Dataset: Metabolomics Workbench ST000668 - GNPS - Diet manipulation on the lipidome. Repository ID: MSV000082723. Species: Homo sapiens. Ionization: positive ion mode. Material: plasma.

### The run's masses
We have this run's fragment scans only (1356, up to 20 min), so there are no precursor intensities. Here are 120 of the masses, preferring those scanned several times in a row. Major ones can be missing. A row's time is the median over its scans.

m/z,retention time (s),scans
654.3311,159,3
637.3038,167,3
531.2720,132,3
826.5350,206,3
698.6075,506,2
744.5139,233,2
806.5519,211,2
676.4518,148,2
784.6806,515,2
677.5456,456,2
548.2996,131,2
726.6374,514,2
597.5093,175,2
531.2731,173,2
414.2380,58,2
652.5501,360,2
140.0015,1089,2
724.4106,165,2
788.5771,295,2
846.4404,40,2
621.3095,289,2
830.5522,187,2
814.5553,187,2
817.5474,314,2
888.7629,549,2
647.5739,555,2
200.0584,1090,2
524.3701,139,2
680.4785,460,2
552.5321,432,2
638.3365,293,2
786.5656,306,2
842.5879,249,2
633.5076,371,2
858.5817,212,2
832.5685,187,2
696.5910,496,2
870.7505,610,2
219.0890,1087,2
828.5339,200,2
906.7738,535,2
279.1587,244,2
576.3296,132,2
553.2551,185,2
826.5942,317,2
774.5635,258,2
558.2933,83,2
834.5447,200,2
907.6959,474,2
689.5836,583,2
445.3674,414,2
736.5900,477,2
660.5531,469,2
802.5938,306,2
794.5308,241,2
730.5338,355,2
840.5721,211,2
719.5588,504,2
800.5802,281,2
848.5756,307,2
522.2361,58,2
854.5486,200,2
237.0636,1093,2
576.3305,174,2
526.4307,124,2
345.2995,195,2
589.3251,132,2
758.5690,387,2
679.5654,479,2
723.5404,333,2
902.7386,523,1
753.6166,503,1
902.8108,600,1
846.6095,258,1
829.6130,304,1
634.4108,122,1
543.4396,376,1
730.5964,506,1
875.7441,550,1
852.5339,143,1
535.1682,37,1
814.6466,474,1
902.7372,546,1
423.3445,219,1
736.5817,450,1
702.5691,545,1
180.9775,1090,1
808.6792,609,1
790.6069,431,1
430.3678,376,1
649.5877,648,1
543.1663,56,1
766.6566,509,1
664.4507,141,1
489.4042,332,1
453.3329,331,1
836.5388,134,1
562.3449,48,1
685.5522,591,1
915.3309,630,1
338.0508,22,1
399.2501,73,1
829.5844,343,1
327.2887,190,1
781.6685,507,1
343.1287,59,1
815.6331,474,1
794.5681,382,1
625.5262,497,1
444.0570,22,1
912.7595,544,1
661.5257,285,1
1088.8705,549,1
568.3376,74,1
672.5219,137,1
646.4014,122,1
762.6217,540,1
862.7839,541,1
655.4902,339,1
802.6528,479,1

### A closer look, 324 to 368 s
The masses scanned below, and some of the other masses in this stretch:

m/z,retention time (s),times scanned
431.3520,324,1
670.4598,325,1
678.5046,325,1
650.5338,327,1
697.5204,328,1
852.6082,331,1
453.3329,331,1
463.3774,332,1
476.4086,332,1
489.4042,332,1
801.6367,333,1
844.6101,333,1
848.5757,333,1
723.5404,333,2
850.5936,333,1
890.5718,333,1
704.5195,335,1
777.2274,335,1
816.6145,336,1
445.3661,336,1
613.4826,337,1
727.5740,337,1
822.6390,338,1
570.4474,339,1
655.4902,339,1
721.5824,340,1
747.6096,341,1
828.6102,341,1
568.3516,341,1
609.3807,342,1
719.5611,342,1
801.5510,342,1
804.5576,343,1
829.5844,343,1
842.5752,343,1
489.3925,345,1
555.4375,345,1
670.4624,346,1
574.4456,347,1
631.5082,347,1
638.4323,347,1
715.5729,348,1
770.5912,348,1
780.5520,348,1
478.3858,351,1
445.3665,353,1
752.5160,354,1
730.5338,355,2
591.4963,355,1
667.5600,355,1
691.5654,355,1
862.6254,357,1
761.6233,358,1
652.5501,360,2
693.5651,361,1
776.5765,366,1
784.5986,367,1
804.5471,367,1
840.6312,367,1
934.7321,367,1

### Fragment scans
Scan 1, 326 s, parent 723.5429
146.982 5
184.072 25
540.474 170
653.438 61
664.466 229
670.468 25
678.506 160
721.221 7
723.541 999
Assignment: C39H77N2NaO6P+; most likely C39H77N2O6P as [M+Na]+. No structure assigned. Confidence 0.80. Class: Sphingolipids.
Peak assignments: 664.466 C36H68NNaO6P+; 723.541 C39H77N2NaO6P+ (precursor)

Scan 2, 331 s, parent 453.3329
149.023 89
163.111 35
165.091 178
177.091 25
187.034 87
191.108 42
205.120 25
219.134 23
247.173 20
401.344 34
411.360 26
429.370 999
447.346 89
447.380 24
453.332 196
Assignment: Tentative composition C28H46NaO3+. This ion alone may not settle the call. Much of the strong signal is not assigned to this ion.

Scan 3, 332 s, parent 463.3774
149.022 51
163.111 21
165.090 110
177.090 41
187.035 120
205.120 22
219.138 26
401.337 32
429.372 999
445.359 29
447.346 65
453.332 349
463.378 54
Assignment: Tentative composition C29H51O4+.

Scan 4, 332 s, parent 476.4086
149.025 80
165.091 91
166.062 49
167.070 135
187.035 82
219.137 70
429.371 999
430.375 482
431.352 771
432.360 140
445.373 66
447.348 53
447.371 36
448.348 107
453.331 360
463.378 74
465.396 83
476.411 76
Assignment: Tentative composition C30H54NO3+. Confidence 0.59.
Peak assignments: 165.091 C10H13O2+; 167.070 C9H11O3+; 219.137 C14H19O2+; 429.371 C29H49O2+; 431.352 C28H47O3+; 432.360 C28H48O3+•; 476.411 C30H54NO3+ (precursor)

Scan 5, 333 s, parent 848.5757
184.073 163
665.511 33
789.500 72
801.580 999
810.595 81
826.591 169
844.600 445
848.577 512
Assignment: Tentative composition C46H84NNaO9P+. This scan alone may not settle the call.

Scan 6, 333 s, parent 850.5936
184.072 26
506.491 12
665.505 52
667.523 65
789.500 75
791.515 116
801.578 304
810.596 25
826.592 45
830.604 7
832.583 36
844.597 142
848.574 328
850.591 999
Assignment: Tentative composition C48H85NO9P+.

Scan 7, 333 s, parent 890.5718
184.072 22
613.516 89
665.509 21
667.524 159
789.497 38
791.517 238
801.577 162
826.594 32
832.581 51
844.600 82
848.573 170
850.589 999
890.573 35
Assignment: Tentative composition C46H85NO13P+. This scan alone may not settle the call. Much of the strong signal is not assigned to this ion.

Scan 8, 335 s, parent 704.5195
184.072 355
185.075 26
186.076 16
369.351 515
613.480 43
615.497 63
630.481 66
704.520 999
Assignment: [M+H]+ of PC 30:1, C38H74NO8P (rule-based lipid annotation). Sum composition; the individual chains are not resolved.
Peak assignments: 369.351 C27H45+; 613.480 C32H70O8P+; 704.520 C38H75NO8P+ (precursor)

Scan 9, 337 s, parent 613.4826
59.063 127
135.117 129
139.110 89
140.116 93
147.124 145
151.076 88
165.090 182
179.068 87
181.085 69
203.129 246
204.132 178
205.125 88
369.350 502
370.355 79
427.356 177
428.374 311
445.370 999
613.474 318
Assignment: Small ions: 151.076 C9H11O2+, 147.124 C5H15N4O+, 135.117 C10H15+. No confident formula. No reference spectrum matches.

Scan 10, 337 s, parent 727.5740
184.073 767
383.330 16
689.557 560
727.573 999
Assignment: [M+H]+ of SM 36:3;O2, C41H79N2O6P (rule-based lipid annotation). Sum composition; the individual chains are not resolved.
Peak assignments: 689.557 C38H78N2O6P+; 727.573 C41H80N2O6P+ (precursor)

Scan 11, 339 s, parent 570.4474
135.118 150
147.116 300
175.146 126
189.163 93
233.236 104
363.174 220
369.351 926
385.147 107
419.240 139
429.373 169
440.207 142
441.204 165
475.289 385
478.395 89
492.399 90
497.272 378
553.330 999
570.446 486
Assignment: Small ions: 147.116 C11H15+. No confident formula. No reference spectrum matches.

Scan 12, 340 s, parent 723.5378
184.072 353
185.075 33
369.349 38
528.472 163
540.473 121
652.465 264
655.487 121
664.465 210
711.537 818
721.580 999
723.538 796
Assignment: The ion is C39H77N2NaO6P+. Confidence 0.93. Class: Sphingolipids. This scan alone may not settle the call.
Peak assignments: 528.472 C33H63NNaO2+; 540.473 C34H63NNaO2+; 652.465 C35H68NNaO6P+; 664.465 C36H68NNaO6P+; 723.538 C39H77N2NaO6P+ (precursor)

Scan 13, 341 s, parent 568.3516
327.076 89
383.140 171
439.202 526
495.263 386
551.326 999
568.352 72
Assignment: C34H51NO4P+; most likely C34H47O4P as [M+NH4]+. No structure assigned. Confidence 0.90.
Possible structures for C34H47O4P [M+NH4]+ (probability): bis(2,4-ditert-butylphenyl) phenyl phosphate, CC(C)(C)c1ccc(OP(=O)(Oc2ccccc2)Oc2ccc(C(C)(C)C)cc2C(C)(C)C)c(C(C)(C)C)c1 (0.22); CC(C)(C)c1ccc(OP(=O)(Oc2ccc(C(C)(C)C)cc2)Oc2ccc(C(C)(C)C)cc2C(C)(C)C)cc1 (in silico) (0.12); other (0.66)
Peak assignments: 327.076 C18H16O4P+; 383.140 C22H24O4P+; 439.202 C26H32O4P+; 495.263 C30H40O4P+; 551.326 C34H48O4P+; 568.352 C34H51NO4P+ (precursor)

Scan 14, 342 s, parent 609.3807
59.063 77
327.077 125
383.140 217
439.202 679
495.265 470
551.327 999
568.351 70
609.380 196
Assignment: Tentative composition C36H54N2O4P+. This ion alone may not settle the call. Confidence 0.87.
Peak assignments: 383.140 C22H24O4P+; 439.202 C26H32O4P+; 495.265 C30H40O4P+; 551.327 C34H48O4P+; 609.380 C36H54N2O4P+ (precursor)

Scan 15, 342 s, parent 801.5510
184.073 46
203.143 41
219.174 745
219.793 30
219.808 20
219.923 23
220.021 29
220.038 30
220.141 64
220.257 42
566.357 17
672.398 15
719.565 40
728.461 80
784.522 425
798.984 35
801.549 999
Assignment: [M+NH4]+ of C48H69N3O6; best candidate, uncertain: Irganox 3114, CC(C)(C)c1cc(Cn2c(=O)n(Cc3cc(C(C)(C)C)c(O)c(C(C)(C)C)c3)c(=O)n(Cc3cc(C(C)(C)C)c(O)c(C(C)(C)C)c3)c2=O)cc(C(C)(C)C)c1O. Confidence 0.66. Class: Benzene and substituted derivatives.
Possible structures for C48H69N3O6 [M+NH4]+ (probability): Irganox 3114, CC(C)(C)c1cc(Cn2c(=O)n(Cc3cc(C(C)(C)C)c(O)c(C(C)(C)C)c3)c(=O)n(Cc3cc(C(C)(C)C)c(O)c(C(C)(C)C)c3)c2=O)cc(C(C)(C)C)c1O (0.66); other (0.34)
Peak assignments: 203.143 C14H19O+; 219.174 C15H23O+; 728.461 C44H62N3O6+; 784.522 C48H70N3O6+; 801.549 C48H73N4O6+ (precursor)

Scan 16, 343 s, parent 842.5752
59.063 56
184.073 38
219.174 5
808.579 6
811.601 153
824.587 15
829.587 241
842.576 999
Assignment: Tentative composition C50H76N5O6+. This ion alone may not settle the call.

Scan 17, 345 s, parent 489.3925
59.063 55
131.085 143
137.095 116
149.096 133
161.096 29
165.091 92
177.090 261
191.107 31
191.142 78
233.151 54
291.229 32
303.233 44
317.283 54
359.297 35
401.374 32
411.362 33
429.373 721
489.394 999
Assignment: The ion is C31H53O4+. Confidence 0.98.
Peak assignments: 131.085 C10H11+; 137.095 C9H13O+; 149.096 C10H13O+; 161.096 C11H13O+; 165.091 C10H13O2+; 177.090 C11H13O2+; 191.107 C12H15O2+; 191.142 C13H19O+; 303.233 C20H31O2+; 317.283 C22H37O+; 411.362 C29H47O+; 429.373 C29H49O2+; 489.394 C31H53O4+ (precursor)

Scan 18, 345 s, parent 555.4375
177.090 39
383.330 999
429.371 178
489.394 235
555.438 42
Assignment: Formula candidates: C36H59O4+ 0.55. If C36H59O4+: assigned ions: 489.394 C31H53O4+, 429.371 C29H49O2+, 383.330 C27H43O+. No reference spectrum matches.

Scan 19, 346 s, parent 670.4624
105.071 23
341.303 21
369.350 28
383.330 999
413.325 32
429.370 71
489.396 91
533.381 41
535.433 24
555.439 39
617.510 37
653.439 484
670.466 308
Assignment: Mass differences fit NH3 to 653.439. Formula candidates: C35H64N3O9+ 0.50; C40H64NO7+ 0.22. The first would be C35H60N2O9 as [M+NH4]+. If C35H64N3O9+: fragments: 653.439 C35H61N2O9+, 383.330 C27H43O+. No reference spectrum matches.

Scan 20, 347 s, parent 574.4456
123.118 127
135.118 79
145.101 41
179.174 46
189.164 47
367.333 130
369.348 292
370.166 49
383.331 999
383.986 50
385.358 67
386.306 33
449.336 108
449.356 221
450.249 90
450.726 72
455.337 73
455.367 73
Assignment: Tentative composition C35H60NO5+. Confidence 0.67.
Peak assignments: 123.118 C9H15+; 145.101 C11H13+; 189.164 C14H21+; 367.333 C27H43+; 383.331 C27H43O+; 455.367 C34H47+

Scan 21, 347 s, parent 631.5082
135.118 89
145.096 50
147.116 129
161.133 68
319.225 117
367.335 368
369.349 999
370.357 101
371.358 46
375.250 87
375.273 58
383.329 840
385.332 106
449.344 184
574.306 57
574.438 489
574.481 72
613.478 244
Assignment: Small ions: 161.133 C12H17+, 147.116 C11H15+. No confident formula. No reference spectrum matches.

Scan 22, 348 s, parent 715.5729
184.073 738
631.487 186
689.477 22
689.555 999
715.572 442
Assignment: Lipid: SM 35:2;O2 (C40H79N2O6P, [M+H]+). Only the total of carbons and double bonds is known.
Peak assignments: 689.555 C38H78N2O6P+; 715.572 C40H80N2O6P+ (precursor)

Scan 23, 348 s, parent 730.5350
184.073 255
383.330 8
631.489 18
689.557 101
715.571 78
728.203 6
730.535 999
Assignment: PC 32:2, C40H76NO8P, [M+H]+; phosphatidylcholine by its class-specific fragments. Only the total of carbons and double bonds is known.

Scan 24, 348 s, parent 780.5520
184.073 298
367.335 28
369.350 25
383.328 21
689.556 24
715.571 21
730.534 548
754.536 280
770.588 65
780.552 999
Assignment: [M+H]+ of PC 36:5, C44H78NO8P (rule-based lipid annotation).
Peak assignments: 367.335 C27H43+; 369.350 C27H45+; 730.534 C40H77NO8P+; 754.536 C42H77NO8P+; 780.552 C44H79NO8P+ (precursor)

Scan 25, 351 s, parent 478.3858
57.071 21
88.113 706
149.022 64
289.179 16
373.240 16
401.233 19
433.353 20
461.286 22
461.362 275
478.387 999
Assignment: Tentative composition C29H52NO4+. Confidence 0.73.
Peak assignments: 88.113 C5H14N+; 149.022 C8H5O3+; 461.362 C29H49O4+; 478.387 C29H52NO4+ (precursor)

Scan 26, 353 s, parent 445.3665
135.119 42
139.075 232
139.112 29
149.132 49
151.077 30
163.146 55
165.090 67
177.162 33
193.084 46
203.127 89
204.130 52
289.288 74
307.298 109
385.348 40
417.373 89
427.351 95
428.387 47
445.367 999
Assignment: The ion is C29H49O3+. This scan alone may not settle the call. Confidence 0.96.
Possible structures for C29H48O3 [M+H]+ (probability): CC(=CCC1=C(C)C(=O)C2(C)OC2(C)C1=O)CCCC(C)CCCC(C)CCCC(C)C (0.07); Cc1c(C)c2c(c(C=O)c1O)CCC(C)(CCCC(C)CCCC(C)CCCC(C)C)O2 (0.03); other (0.90)
Peak assignments: 139.075 C8H11O2+; 139.112 C9H15O+; 149.132 C11H17+; 165.090 C10H13O2+; 289.288 C21H37+; 307.298 C21H39O+; 385.348 C27H45O+; 417.373 C28H49O2+; 445.367 C29H49O3+ (precursor)

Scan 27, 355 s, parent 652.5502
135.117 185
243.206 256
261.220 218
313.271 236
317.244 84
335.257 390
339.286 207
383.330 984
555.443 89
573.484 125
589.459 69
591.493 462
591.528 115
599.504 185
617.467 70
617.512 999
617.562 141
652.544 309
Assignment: Tentative composition C39H74NO6+.

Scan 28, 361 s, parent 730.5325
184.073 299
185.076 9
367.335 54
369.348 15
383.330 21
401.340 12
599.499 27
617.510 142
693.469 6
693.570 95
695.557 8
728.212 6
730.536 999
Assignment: Fragments are those of a phosphatidylcholine. Mass fits PC 32:2, C40H76NO8P, as [M+H]+.
Peak assignments: 367.335 C27H43+; 383.330 C27H43O+; 401.340 C27H45O2+; 617.510 C39H69O5+; 730.536 C40H77NO8P+ (precursor)

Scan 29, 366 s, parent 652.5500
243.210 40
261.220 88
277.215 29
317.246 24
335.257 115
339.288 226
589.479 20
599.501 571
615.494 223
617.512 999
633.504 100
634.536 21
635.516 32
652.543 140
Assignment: The ion is C39H74NO6+. Confidence 0.99. Class: Glycerolipids.
Peak assignments: 243.210 C18H27+; 261.220 C18H29O+; 335.257 C21H35O3+; 339.288 C21H39O3+; 599.501 C39H67O4+; 617.512 C39H69O5+; 652.543 C39H74NO6+ (precursor)

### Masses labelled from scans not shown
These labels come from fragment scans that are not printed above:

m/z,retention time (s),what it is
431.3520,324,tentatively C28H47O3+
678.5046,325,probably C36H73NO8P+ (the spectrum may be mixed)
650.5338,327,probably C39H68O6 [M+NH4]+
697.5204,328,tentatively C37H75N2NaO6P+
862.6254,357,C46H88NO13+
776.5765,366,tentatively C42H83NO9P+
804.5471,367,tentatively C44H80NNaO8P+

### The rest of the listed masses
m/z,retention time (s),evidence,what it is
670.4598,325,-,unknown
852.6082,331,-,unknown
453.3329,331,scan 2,tentatively C28H46NaO3+ (the spectrum may be mixed)
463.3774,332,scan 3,tentatively C29H51O4+
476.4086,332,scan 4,tentatively C30H54NO3+
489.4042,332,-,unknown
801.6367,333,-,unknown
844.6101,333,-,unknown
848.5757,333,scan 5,tentatively C46H84NNaO9P+
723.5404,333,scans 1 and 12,probably C39H77N2O6P [M+Na]+
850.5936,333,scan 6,tentatively C48H85NO9P+
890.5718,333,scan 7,tentatively C46H85NO13P+ (the spectrum may be mixed)
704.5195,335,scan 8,"PC 30:1, C38H74NO8P [M+H]+"
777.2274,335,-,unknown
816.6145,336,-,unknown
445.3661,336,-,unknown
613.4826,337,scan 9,unknown
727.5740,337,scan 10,"SM 36:3;O2, C41H79N2O6P [M+H]+"
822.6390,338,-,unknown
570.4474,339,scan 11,unknown
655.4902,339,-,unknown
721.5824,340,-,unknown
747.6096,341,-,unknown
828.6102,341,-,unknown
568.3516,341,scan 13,probably C34H47O4P [M+NH4]+
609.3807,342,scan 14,tentatively C36H54N2O4P+
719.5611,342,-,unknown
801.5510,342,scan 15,"tentatively Irganox 3114, C48H69N3O6 [M+NH4]+, usually a lab contaminant"
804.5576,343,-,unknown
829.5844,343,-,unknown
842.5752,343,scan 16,tentatively C50H76N5O6+
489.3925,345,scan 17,C31H53O4+
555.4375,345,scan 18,unknown
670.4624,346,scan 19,unknown
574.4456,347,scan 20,tentatively C35H60NO5+
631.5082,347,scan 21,unknown
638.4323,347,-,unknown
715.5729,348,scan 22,"SM 35:2;O2, C40H79N2O6P [M+H]+"
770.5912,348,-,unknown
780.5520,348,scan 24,"PC 36:5, C44H78NO8P [M+H]+"
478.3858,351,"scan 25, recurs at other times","tentatively C29H52NO4+ (perhaps background, or a peak's tail)"
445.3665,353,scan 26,probably C29H49O3+
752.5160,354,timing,probably [M+Na]+ of the molecule that gives 730.5338 (PC 32:2)
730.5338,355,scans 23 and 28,"PC 32:2, C40H76NO8P [M+H]+"
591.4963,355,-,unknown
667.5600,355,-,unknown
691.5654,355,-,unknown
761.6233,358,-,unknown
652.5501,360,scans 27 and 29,tentatively C39H74NO6+
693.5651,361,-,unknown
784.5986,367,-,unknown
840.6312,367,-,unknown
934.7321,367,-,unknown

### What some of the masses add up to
- At 355 s, 2 masses probably come from one molecule, PC 32:2 (C40H76NO8P): 730.5338 [M+H]+ and 752.5160 [M+Na]+.